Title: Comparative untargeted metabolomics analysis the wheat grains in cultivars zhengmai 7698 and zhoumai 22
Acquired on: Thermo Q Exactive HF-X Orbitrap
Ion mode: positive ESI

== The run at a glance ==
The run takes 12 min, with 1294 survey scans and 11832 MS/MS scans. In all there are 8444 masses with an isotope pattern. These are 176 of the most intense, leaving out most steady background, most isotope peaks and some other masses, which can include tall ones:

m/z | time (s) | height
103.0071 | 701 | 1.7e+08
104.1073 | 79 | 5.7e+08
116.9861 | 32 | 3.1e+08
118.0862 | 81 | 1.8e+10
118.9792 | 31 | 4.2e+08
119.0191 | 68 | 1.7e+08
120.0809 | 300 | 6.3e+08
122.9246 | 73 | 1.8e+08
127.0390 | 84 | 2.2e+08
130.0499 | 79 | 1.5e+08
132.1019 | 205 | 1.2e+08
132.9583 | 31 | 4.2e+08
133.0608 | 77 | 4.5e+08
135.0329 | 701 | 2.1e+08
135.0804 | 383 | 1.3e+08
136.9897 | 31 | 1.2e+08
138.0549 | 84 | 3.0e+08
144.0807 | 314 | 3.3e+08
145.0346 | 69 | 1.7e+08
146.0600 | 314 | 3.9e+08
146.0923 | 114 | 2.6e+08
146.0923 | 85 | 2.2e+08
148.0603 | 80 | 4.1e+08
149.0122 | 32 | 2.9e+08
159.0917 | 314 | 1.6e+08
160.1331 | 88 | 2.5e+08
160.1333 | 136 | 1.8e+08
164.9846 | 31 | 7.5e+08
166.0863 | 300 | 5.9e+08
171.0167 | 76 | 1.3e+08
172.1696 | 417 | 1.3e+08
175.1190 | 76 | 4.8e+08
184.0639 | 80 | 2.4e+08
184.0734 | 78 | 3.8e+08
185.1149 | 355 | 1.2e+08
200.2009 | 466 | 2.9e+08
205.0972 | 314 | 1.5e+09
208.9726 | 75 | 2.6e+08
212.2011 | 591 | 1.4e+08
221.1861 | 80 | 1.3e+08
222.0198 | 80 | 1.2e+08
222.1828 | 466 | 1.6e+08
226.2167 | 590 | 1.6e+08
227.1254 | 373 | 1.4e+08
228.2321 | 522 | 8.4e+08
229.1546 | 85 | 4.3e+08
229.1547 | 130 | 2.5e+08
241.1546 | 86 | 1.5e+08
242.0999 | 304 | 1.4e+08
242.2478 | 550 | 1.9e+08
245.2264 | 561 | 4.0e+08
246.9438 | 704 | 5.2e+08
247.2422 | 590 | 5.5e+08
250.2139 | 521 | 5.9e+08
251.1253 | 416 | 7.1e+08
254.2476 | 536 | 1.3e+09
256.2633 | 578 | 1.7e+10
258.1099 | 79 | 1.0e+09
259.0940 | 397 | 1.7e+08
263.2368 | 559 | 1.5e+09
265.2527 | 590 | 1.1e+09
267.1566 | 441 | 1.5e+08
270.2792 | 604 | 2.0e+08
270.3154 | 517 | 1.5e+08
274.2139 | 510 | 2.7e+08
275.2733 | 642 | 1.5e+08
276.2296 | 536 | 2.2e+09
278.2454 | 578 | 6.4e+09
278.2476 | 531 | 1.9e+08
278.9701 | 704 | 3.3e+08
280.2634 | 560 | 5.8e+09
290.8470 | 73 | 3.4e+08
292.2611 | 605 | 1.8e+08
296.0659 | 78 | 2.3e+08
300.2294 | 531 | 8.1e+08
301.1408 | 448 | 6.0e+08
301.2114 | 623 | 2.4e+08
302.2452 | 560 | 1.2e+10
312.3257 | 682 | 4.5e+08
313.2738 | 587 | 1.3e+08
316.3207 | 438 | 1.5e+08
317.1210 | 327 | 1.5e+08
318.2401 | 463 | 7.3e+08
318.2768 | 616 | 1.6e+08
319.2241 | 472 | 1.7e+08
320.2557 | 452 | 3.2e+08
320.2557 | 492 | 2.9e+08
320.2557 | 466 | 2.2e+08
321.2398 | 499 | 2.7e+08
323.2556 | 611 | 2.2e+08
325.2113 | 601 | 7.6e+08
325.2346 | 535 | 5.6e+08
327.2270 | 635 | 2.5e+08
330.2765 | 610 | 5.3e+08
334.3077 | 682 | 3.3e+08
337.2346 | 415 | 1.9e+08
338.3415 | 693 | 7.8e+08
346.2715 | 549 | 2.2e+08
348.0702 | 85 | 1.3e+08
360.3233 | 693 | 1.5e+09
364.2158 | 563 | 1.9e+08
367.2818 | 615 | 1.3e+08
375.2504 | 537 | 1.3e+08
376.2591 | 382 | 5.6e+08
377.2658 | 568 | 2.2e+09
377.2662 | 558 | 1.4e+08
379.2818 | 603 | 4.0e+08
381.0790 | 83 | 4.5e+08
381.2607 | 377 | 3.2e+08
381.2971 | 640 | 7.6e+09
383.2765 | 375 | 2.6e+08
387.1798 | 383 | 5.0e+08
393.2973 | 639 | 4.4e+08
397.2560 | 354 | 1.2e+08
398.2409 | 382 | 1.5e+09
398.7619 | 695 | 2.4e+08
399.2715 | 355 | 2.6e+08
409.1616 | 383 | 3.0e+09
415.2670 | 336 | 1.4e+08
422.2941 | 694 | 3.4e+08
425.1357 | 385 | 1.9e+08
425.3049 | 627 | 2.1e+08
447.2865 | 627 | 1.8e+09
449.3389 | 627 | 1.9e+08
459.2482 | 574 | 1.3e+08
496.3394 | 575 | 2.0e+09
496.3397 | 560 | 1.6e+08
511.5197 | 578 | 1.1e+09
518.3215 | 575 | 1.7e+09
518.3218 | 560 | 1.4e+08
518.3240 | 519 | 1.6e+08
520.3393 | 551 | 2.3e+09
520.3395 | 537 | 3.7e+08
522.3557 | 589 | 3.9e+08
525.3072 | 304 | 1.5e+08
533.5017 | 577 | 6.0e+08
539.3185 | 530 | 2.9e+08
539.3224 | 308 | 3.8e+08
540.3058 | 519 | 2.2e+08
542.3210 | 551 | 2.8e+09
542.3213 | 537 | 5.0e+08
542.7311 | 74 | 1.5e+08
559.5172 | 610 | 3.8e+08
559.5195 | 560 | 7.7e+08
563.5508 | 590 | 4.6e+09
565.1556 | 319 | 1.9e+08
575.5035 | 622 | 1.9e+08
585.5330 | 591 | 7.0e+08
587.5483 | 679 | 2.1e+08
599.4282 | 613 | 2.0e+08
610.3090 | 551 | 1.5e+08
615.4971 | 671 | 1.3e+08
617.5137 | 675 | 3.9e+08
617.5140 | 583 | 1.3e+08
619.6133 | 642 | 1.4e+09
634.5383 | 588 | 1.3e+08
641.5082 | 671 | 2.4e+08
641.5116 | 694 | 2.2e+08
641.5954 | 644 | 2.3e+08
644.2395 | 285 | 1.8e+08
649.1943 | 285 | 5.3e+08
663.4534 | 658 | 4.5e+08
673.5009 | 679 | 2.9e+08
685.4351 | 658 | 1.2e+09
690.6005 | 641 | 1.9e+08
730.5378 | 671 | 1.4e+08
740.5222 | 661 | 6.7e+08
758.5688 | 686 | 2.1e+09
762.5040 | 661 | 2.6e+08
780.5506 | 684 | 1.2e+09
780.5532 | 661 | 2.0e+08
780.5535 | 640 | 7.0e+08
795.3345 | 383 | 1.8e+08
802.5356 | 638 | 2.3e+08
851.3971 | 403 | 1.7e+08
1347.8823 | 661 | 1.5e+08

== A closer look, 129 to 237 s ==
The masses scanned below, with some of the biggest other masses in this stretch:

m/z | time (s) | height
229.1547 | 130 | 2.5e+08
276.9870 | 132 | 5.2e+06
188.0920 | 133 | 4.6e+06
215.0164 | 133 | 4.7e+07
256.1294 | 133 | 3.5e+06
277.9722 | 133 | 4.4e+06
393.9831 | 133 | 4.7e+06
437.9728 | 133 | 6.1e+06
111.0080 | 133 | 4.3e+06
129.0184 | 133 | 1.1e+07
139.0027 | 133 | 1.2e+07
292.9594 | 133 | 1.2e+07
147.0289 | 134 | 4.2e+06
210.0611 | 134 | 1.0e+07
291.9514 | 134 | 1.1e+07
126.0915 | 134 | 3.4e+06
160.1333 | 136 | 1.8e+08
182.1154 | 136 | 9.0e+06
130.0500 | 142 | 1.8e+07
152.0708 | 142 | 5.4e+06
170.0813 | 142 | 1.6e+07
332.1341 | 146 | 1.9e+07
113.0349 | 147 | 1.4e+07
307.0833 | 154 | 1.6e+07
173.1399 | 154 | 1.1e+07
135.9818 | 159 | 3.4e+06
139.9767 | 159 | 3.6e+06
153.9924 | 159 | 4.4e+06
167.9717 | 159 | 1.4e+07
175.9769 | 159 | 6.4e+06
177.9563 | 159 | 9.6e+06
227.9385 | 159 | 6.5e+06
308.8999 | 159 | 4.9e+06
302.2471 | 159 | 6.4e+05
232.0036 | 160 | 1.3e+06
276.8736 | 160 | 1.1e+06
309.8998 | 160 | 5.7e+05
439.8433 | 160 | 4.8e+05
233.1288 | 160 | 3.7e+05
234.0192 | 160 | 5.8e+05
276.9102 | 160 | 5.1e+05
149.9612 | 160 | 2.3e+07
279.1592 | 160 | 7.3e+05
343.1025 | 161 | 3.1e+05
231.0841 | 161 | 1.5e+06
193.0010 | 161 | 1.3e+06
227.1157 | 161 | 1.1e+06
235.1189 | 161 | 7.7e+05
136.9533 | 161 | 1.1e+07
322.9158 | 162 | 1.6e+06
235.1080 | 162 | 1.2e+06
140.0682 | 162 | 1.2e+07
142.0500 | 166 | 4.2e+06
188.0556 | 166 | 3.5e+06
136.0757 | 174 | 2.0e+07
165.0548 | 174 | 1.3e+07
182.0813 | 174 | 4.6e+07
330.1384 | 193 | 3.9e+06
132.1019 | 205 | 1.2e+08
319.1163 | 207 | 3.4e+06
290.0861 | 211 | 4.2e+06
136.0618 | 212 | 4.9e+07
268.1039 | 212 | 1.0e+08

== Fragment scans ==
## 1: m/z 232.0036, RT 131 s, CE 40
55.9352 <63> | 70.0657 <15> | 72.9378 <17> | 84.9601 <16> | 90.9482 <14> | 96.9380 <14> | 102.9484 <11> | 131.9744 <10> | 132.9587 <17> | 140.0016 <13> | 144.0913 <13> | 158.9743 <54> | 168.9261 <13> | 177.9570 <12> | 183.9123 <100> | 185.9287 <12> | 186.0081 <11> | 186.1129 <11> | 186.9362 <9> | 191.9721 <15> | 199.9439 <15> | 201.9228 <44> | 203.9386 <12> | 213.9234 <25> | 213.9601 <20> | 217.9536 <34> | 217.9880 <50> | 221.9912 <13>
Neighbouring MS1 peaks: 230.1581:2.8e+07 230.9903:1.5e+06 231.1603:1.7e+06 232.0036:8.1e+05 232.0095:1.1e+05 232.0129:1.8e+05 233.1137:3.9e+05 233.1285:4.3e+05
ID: Reads as inorganic or metal-containing ion. Estimated probability 0.80. The spectrum may be mixed.

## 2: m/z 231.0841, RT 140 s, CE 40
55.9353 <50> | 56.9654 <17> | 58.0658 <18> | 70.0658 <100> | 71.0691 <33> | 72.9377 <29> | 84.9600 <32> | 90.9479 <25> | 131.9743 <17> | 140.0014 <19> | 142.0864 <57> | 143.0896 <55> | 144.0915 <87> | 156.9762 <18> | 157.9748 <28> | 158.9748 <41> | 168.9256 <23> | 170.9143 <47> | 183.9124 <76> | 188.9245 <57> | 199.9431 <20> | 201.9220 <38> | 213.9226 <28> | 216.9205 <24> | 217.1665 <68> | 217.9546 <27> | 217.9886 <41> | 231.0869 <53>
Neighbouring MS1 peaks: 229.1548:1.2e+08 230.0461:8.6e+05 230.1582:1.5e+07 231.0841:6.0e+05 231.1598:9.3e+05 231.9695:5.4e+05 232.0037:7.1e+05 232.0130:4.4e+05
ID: Small ions: 70.0658 C4H8N+, 58.0658 C3H8N+. The spectrum may be mixed.

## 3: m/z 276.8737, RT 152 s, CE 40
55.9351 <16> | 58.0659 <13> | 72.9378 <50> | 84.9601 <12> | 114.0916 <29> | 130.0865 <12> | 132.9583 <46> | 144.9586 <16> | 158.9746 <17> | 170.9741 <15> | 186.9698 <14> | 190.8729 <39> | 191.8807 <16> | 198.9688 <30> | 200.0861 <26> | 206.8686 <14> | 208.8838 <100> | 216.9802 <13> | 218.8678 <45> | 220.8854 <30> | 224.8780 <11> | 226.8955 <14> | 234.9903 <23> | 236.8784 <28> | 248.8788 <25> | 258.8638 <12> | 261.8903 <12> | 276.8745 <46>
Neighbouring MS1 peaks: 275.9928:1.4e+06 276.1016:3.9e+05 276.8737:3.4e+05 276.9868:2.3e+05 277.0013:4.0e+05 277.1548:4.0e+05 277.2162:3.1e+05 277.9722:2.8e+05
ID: Reads as inorganic or metal-containing ion. Estimated probability 0.80. The spectrum may be mixed.

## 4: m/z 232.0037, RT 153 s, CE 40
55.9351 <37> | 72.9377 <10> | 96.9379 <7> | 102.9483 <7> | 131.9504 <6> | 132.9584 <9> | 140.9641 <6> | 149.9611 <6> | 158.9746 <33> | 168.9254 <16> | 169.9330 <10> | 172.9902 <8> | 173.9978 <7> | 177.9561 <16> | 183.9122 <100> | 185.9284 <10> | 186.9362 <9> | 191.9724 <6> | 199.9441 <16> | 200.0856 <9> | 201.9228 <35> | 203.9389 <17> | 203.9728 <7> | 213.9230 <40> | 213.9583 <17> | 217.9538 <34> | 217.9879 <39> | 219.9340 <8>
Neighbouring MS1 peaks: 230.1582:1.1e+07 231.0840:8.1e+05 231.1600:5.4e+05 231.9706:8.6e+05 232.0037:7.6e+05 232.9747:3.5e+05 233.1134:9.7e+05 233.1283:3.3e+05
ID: Reads as inorganic or metal-containing ion. Estimated probability 0.80. The spectrum may be mixed.

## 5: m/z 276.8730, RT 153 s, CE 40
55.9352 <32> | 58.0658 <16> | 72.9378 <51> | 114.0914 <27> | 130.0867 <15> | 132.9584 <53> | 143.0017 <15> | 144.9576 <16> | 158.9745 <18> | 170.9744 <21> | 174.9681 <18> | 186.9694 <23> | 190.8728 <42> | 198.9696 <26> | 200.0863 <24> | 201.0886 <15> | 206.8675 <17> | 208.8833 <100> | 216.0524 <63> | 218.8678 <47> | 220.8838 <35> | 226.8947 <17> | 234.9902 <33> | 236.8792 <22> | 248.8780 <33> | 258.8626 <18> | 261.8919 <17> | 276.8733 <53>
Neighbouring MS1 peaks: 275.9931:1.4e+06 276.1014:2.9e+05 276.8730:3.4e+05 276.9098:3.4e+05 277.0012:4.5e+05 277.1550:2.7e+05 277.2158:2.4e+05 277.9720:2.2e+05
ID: Reads as inorganic or metal-containing ion. Estimated probability 0.80. The spectrum may be mixed.

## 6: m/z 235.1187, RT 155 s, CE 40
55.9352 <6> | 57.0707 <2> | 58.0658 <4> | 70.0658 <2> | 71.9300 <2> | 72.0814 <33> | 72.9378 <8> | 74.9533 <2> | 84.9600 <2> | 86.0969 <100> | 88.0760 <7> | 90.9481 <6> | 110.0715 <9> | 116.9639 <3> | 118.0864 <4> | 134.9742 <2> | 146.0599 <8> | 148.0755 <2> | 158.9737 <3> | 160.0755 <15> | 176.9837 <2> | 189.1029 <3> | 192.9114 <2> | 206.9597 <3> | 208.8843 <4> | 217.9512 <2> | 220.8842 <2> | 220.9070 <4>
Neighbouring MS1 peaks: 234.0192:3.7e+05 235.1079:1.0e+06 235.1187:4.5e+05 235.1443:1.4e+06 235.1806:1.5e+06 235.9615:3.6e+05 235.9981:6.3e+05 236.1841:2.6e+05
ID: Small ions: 110.0715 C5H8N3+, 88.0760 C4H10NO+, 86.0969 C5H12N+, 72.0814 C4H10N+. Tentative formulas, best first: C11H15N4O2+, score 0.43. The spectrum may be mixed.

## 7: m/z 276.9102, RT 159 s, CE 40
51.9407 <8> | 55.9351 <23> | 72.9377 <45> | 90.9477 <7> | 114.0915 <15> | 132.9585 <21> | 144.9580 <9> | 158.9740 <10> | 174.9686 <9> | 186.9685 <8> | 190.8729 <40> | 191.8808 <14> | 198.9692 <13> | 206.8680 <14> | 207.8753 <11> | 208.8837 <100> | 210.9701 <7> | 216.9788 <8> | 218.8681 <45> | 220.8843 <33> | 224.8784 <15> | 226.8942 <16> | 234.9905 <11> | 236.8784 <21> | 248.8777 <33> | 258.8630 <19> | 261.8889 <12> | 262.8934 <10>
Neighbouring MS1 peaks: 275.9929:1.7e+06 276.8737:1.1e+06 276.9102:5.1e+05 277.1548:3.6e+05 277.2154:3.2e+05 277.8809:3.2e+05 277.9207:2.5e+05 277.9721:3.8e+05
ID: Reads as inorganic or metal-containing ion. Estimated probability 0.80. The spectrum may be mixed.

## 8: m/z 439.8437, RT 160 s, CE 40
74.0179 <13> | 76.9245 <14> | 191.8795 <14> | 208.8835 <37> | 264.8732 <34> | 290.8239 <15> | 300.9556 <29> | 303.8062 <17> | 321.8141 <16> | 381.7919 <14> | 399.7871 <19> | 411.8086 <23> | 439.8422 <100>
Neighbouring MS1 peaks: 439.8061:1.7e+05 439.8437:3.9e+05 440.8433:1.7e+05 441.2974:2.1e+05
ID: Reads as inorganic or metal-containing ion. Estimated probability 0.65.

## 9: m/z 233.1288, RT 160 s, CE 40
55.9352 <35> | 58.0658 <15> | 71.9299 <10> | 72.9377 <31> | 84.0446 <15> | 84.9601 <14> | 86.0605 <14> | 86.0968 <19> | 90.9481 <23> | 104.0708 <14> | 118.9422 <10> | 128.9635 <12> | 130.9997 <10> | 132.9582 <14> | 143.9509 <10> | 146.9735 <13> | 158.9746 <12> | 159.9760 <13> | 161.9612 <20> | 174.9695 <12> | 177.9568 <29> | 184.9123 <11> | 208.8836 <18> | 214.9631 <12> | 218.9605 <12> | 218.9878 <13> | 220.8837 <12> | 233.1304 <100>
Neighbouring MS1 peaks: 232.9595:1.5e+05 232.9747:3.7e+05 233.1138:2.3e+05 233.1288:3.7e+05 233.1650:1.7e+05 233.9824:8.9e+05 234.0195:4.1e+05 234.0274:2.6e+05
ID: Small ions: 86.0968 C5H12N+, 86.0605 C4H8NO+, 84.0446 C4H6NO+, 58.0658 C3H8N+. The spectrum may be mixed.

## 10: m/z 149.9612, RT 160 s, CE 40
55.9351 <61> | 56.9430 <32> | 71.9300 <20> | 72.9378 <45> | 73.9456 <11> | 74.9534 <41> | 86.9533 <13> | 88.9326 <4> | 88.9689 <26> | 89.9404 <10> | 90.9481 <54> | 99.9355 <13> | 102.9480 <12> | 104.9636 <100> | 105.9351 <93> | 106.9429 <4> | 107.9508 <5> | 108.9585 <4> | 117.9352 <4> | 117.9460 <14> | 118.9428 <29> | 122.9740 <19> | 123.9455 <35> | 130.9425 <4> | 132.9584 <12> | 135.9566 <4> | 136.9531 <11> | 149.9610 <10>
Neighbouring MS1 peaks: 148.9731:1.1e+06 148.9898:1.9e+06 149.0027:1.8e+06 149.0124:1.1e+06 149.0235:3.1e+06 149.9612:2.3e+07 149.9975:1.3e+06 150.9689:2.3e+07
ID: Reads as inorganic or metal-containing ion. Estimated probability 0.80.

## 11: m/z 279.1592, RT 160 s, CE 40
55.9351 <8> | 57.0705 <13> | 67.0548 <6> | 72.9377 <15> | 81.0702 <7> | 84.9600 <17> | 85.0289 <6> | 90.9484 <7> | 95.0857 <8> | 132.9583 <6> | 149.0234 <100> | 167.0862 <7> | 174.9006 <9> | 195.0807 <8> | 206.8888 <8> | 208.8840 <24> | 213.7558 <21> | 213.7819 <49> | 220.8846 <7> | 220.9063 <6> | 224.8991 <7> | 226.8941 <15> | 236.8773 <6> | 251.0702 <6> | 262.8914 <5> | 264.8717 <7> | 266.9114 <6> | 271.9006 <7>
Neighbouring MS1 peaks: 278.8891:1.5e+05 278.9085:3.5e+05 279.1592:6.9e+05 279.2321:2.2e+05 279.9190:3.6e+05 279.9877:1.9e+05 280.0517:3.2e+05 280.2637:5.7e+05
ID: Ion formula C16H23O4+; adduct and structure open. The spectrum may be mixed.

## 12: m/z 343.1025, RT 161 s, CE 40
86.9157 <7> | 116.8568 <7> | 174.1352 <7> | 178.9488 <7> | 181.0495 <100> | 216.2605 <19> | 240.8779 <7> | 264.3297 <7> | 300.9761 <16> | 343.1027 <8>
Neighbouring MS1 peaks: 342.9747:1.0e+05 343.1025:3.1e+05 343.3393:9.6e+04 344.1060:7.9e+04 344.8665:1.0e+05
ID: Mass differences fit C6H10O5 to 181.0495. Small ions: 174.1352 C6H16N5O+. Tentative formulas, best first: C15H19O9+, score 0.29.

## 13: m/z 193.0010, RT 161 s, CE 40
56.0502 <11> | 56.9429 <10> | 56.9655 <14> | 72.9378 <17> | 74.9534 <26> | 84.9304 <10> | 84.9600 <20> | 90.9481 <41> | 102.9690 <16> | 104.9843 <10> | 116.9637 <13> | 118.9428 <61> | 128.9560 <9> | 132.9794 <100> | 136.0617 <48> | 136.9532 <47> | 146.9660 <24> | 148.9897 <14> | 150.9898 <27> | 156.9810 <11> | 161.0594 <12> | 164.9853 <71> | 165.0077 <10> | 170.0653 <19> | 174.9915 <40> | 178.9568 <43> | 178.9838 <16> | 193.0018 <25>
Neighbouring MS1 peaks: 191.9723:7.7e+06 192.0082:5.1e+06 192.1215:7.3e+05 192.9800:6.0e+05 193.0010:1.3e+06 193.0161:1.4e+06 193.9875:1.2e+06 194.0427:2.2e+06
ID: Reads as inorganic or metal-containing ion. Estimated probability 0.80. The spectrum may be mixed.

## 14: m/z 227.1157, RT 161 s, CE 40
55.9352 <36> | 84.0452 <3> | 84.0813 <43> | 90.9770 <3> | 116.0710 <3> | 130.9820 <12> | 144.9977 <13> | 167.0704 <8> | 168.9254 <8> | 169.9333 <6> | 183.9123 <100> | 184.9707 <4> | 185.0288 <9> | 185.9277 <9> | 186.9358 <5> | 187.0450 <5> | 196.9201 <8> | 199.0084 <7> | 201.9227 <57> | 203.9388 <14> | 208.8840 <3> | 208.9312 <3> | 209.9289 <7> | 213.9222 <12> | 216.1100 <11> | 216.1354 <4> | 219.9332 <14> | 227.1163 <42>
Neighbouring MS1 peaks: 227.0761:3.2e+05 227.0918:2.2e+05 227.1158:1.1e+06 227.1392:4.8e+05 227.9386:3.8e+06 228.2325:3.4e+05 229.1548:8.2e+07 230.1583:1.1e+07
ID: Ion formula C12H16N2NaO+; adduct and structure open. This ion alone may not settle the call. Some main peaks are unassigned, so the spectrum may be mixed. The spectrum may be mixed.

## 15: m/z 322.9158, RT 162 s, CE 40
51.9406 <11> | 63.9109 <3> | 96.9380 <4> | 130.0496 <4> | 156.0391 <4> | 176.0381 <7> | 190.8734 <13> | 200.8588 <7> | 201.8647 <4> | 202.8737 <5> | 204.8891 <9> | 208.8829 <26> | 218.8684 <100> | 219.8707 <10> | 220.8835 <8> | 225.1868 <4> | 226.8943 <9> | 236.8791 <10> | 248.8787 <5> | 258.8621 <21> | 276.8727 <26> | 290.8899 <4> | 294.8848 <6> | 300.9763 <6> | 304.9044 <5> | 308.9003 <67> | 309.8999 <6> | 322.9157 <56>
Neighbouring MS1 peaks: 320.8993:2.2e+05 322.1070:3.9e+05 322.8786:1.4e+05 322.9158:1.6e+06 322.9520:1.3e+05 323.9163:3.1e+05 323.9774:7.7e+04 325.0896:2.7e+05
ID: Reads as inorganic or metal-containing ion. Estimated probability 0.80.

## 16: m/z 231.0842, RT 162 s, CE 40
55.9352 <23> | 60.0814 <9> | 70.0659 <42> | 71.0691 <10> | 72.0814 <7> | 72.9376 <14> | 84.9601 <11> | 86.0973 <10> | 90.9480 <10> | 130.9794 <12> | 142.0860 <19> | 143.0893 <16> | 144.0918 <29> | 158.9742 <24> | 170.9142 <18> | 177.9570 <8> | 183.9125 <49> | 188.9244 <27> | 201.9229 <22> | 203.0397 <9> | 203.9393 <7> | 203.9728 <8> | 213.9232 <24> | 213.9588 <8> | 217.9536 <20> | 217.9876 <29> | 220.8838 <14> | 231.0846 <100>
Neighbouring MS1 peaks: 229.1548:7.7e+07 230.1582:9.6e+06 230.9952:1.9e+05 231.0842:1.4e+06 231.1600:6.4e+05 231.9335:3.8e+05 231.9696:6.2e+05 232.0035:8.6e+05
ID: Small ions: 72.0814 C4H10N+, 70.0659 C4H8N+, 60.0814 C3H10N+. The spectrum may be mixed.

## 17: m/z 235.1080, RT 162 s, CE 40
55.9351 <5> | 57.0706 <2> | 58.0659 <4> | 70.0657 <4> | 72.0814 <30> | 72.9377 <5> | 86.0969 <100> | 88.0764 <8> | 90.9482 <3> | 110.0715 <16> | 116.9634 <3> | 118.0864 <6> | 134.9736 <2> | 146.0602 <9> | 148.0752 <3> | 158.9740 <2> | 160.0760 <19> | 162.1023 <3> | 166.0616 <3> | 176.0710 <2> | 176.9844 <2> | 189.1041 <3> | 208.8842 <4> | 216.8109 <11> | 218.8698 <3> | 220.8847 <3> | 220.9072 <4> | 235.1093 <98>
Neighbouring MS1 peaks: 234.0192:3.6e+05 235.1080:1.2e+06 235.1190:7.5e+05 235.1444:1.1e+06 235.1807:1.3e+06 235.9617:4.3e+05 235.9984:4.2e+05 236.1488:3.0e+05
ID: Best ion formula, uncertain: C12H15N2O3+. This scan alone may not settle the call. The spectrum may be mixed.

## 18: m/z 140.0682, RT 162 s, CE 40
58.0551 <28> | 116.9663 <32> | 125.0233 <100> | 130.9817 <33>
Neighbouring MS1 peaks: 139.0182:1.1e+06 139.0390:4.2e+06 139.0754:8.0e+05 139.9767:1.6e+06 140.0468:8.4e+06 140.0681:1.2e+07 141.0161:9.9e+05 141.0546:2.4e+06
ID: Best ion formula, uncertain: C5H11NNaO2+. Possibly formed in the source. Some main peaks are unassigned, so the spectrum may be mixed.

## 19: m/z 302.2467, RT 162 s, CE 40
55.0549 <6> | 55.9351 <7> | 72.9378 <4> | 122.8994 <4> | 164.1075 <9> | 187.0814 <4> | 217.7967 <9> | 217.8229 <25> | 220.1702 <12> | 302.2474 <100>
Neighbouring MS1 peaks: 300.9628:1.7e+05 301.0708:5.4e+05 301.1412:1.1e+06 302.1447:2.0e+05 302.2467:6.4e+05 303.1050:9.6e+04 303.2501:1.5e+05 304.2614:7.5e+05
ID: Best ion formula, uncertain: C20H32NO+. This scan alone may not settle the call.

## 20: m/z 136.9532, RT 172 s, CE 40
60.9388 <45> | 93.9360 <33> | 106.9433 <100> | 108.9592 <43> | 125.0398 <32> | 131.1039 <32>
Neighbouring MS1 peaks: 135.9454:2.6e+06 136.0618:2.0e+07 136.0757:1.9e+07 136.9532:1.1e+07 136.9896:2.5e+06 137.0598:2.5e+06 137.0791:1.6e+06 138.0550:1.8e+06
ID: Reads as inorganic or metal-containing ion. Estimated probability 0.80.

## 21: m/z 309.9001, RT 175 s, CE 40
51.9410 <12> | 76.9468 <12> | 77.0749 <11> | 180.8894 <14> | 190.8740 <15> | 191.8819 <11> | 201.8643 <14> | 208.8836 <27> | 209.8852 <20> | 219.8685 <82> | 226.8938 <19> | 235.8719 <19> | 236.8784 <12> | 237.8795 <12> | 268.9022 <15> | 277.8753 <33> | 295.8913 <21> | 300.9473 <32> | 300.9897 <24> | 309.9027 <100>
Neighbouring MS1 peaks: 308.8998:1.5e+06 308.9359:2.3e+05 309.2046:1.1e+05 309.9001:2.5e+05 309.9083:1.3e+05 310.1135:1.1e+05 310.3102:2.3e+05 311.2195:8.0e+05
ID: Best ion formula, uncertain: C5H6KNO6PS2+. This scan alone may not settle the call. The spectrum may be mixed.

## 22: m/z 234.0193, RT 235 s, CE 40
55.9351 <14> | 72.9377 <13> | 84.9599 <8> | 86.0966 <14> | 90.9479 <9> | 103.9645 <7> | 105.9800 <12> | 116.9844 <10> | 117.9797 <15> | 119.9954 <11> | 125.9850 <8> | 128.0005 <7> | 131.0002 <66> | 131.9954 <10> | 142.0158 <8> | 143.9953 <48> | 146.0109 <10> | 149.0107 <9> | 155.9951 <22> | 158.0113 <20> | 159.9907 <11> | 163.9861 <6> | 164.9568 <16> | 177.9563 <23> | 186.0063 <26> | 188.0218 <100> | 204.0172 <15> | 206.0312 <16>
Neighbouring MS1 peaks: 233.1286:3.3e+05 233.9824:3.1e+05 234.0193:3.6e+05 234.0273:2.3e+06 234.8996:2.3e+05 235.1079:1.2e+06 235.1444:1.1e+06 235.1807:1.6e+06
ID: Reads as inorganic or metal-containing ion. This scan alone may not settle the call. Estimated probability 0.78. The spectrum may be mixed.

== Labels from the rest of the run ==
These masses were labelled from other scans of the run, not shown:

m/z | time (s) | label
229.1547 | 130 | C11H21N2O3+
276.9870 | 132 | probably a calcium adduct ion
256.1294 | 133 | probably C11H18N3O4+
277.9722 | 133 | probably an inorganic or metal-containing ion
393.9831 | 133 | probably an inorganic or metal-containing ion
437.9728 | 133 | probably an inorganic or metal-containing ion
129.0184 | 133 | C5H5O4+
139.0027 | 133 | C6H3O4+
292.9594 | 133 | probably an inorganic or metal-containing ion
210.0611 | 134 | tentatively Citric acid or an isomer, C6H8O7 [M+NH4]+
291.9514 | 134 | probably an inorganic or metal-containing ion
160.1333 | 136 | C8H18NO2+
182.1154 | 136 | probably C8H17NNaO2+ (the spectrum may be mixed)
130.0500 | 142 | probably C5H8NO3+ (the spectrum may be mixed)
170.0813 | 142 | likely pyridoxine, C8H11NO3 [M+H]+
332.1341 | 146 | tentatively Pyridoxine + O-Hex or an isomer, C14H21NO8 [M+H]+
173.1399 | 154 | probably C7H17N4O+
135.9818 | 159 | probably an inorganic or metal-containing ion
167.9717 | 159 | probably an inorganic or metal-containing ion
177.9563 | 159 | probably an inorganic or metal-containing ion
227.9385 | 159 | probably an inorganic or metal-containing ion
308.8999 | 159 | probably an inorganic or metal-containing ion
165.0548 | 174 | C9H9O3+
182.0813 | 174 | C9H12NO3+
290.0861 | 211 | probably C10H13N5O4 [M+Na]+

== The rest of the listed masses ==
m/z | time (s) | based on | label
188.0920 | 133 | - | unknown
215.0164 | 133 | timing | probably [M+Na]+ of the molecule that gives 210.0611 (tentatively Citric acid or an isomer)
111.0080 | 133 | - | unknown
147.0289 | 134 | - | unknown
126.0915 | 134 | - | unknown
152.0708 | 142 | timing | probably [M+H-H2O]+ of the molecule that gives 170.0813 (likely pyridoxine)
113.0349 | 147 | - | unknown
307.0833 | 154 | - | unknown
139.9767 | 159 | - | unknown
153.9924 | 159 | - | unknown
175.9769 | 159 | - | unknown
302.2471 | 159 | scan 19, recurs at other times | tentatively C20H32NO+ (perhaps background, or a peak's tail)
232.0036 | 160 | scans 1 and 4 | probably an inorganic or metal-containing ion
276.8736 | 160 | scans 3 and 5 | probably an inorganic or metal-containing ion
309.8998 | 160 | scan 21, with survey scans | probably an isotope peak of 308.8999, and not the ion that its scan alone suggests
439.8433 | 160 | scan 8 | probably an inorganic or metal-containing ion
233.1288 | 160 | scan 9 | unknown
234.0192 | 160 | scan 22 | probably an inorganic or metal-containing ion
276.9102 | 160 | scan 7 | probably an inorganic or metal-containing ion
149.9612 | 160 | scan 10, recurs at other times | probably an inorganic or metal-containing ion (perhaps background, or a peak's tail)
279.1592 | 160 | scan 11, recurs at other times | probably C16H23O4+ (the spectrum may be mixed) (perhaps background, or a peak's tail)
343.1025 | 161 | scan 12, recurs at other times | unknown (perhaps background, or a peak's tail)
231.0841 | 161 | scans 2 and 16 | unknown
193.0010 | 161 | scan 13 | probably an inorganic or metal-containing ion
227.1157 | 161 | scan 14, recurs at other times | probably C12H16N2NaO+ (the spectrum may be mixed) (perhaps background, or a peak's tail)
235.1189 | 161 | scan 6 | unknown
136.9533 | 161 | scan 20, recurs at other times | probably an inorganic or metal-containing ion (perhaps background, or a peak's tail)
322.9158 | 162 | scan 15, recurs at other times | probably an inorganic or metal-containing ion (perhaps background, or a peak's tail)
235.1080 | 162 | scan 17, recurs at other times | tentatively C12H15N2O3+ (the spectrum may be mixed) (perhaps background, or a peak's tail)
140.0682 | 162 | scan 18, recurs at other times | tentatively C5H11NNaO2+ (the spectrum may be mixed) (perhaps background, or a peak's tail)
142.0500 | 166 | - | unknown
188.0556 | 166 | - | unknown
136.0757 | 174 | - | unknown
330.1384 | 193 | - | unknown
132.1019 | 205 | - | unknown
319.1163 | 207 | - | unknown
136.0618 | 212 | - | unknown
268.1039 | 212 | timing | probably [M+H]+ of the molecule that gives 290.0861 (C10H13N5O4)

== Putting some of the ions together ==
- At 134 s, 2 masses probably come from one molecule, tentatively Citric acid or an isomer (C6H8O7): 210.0611 [M+NH4]+ and 215.0164 [M+Na]+.
- At 142 s, 2 masses probably come from one molecule, likely pyridoxine (C8H11NO3): 170.0813 [M+H]+ and 152.0708 [M+H-H2O]+.
- At 211 s, 2 masses probably come from one molecule, C10H13N5O4: 290.0861 [M+Na]+ and 268.1039 [M+H]+.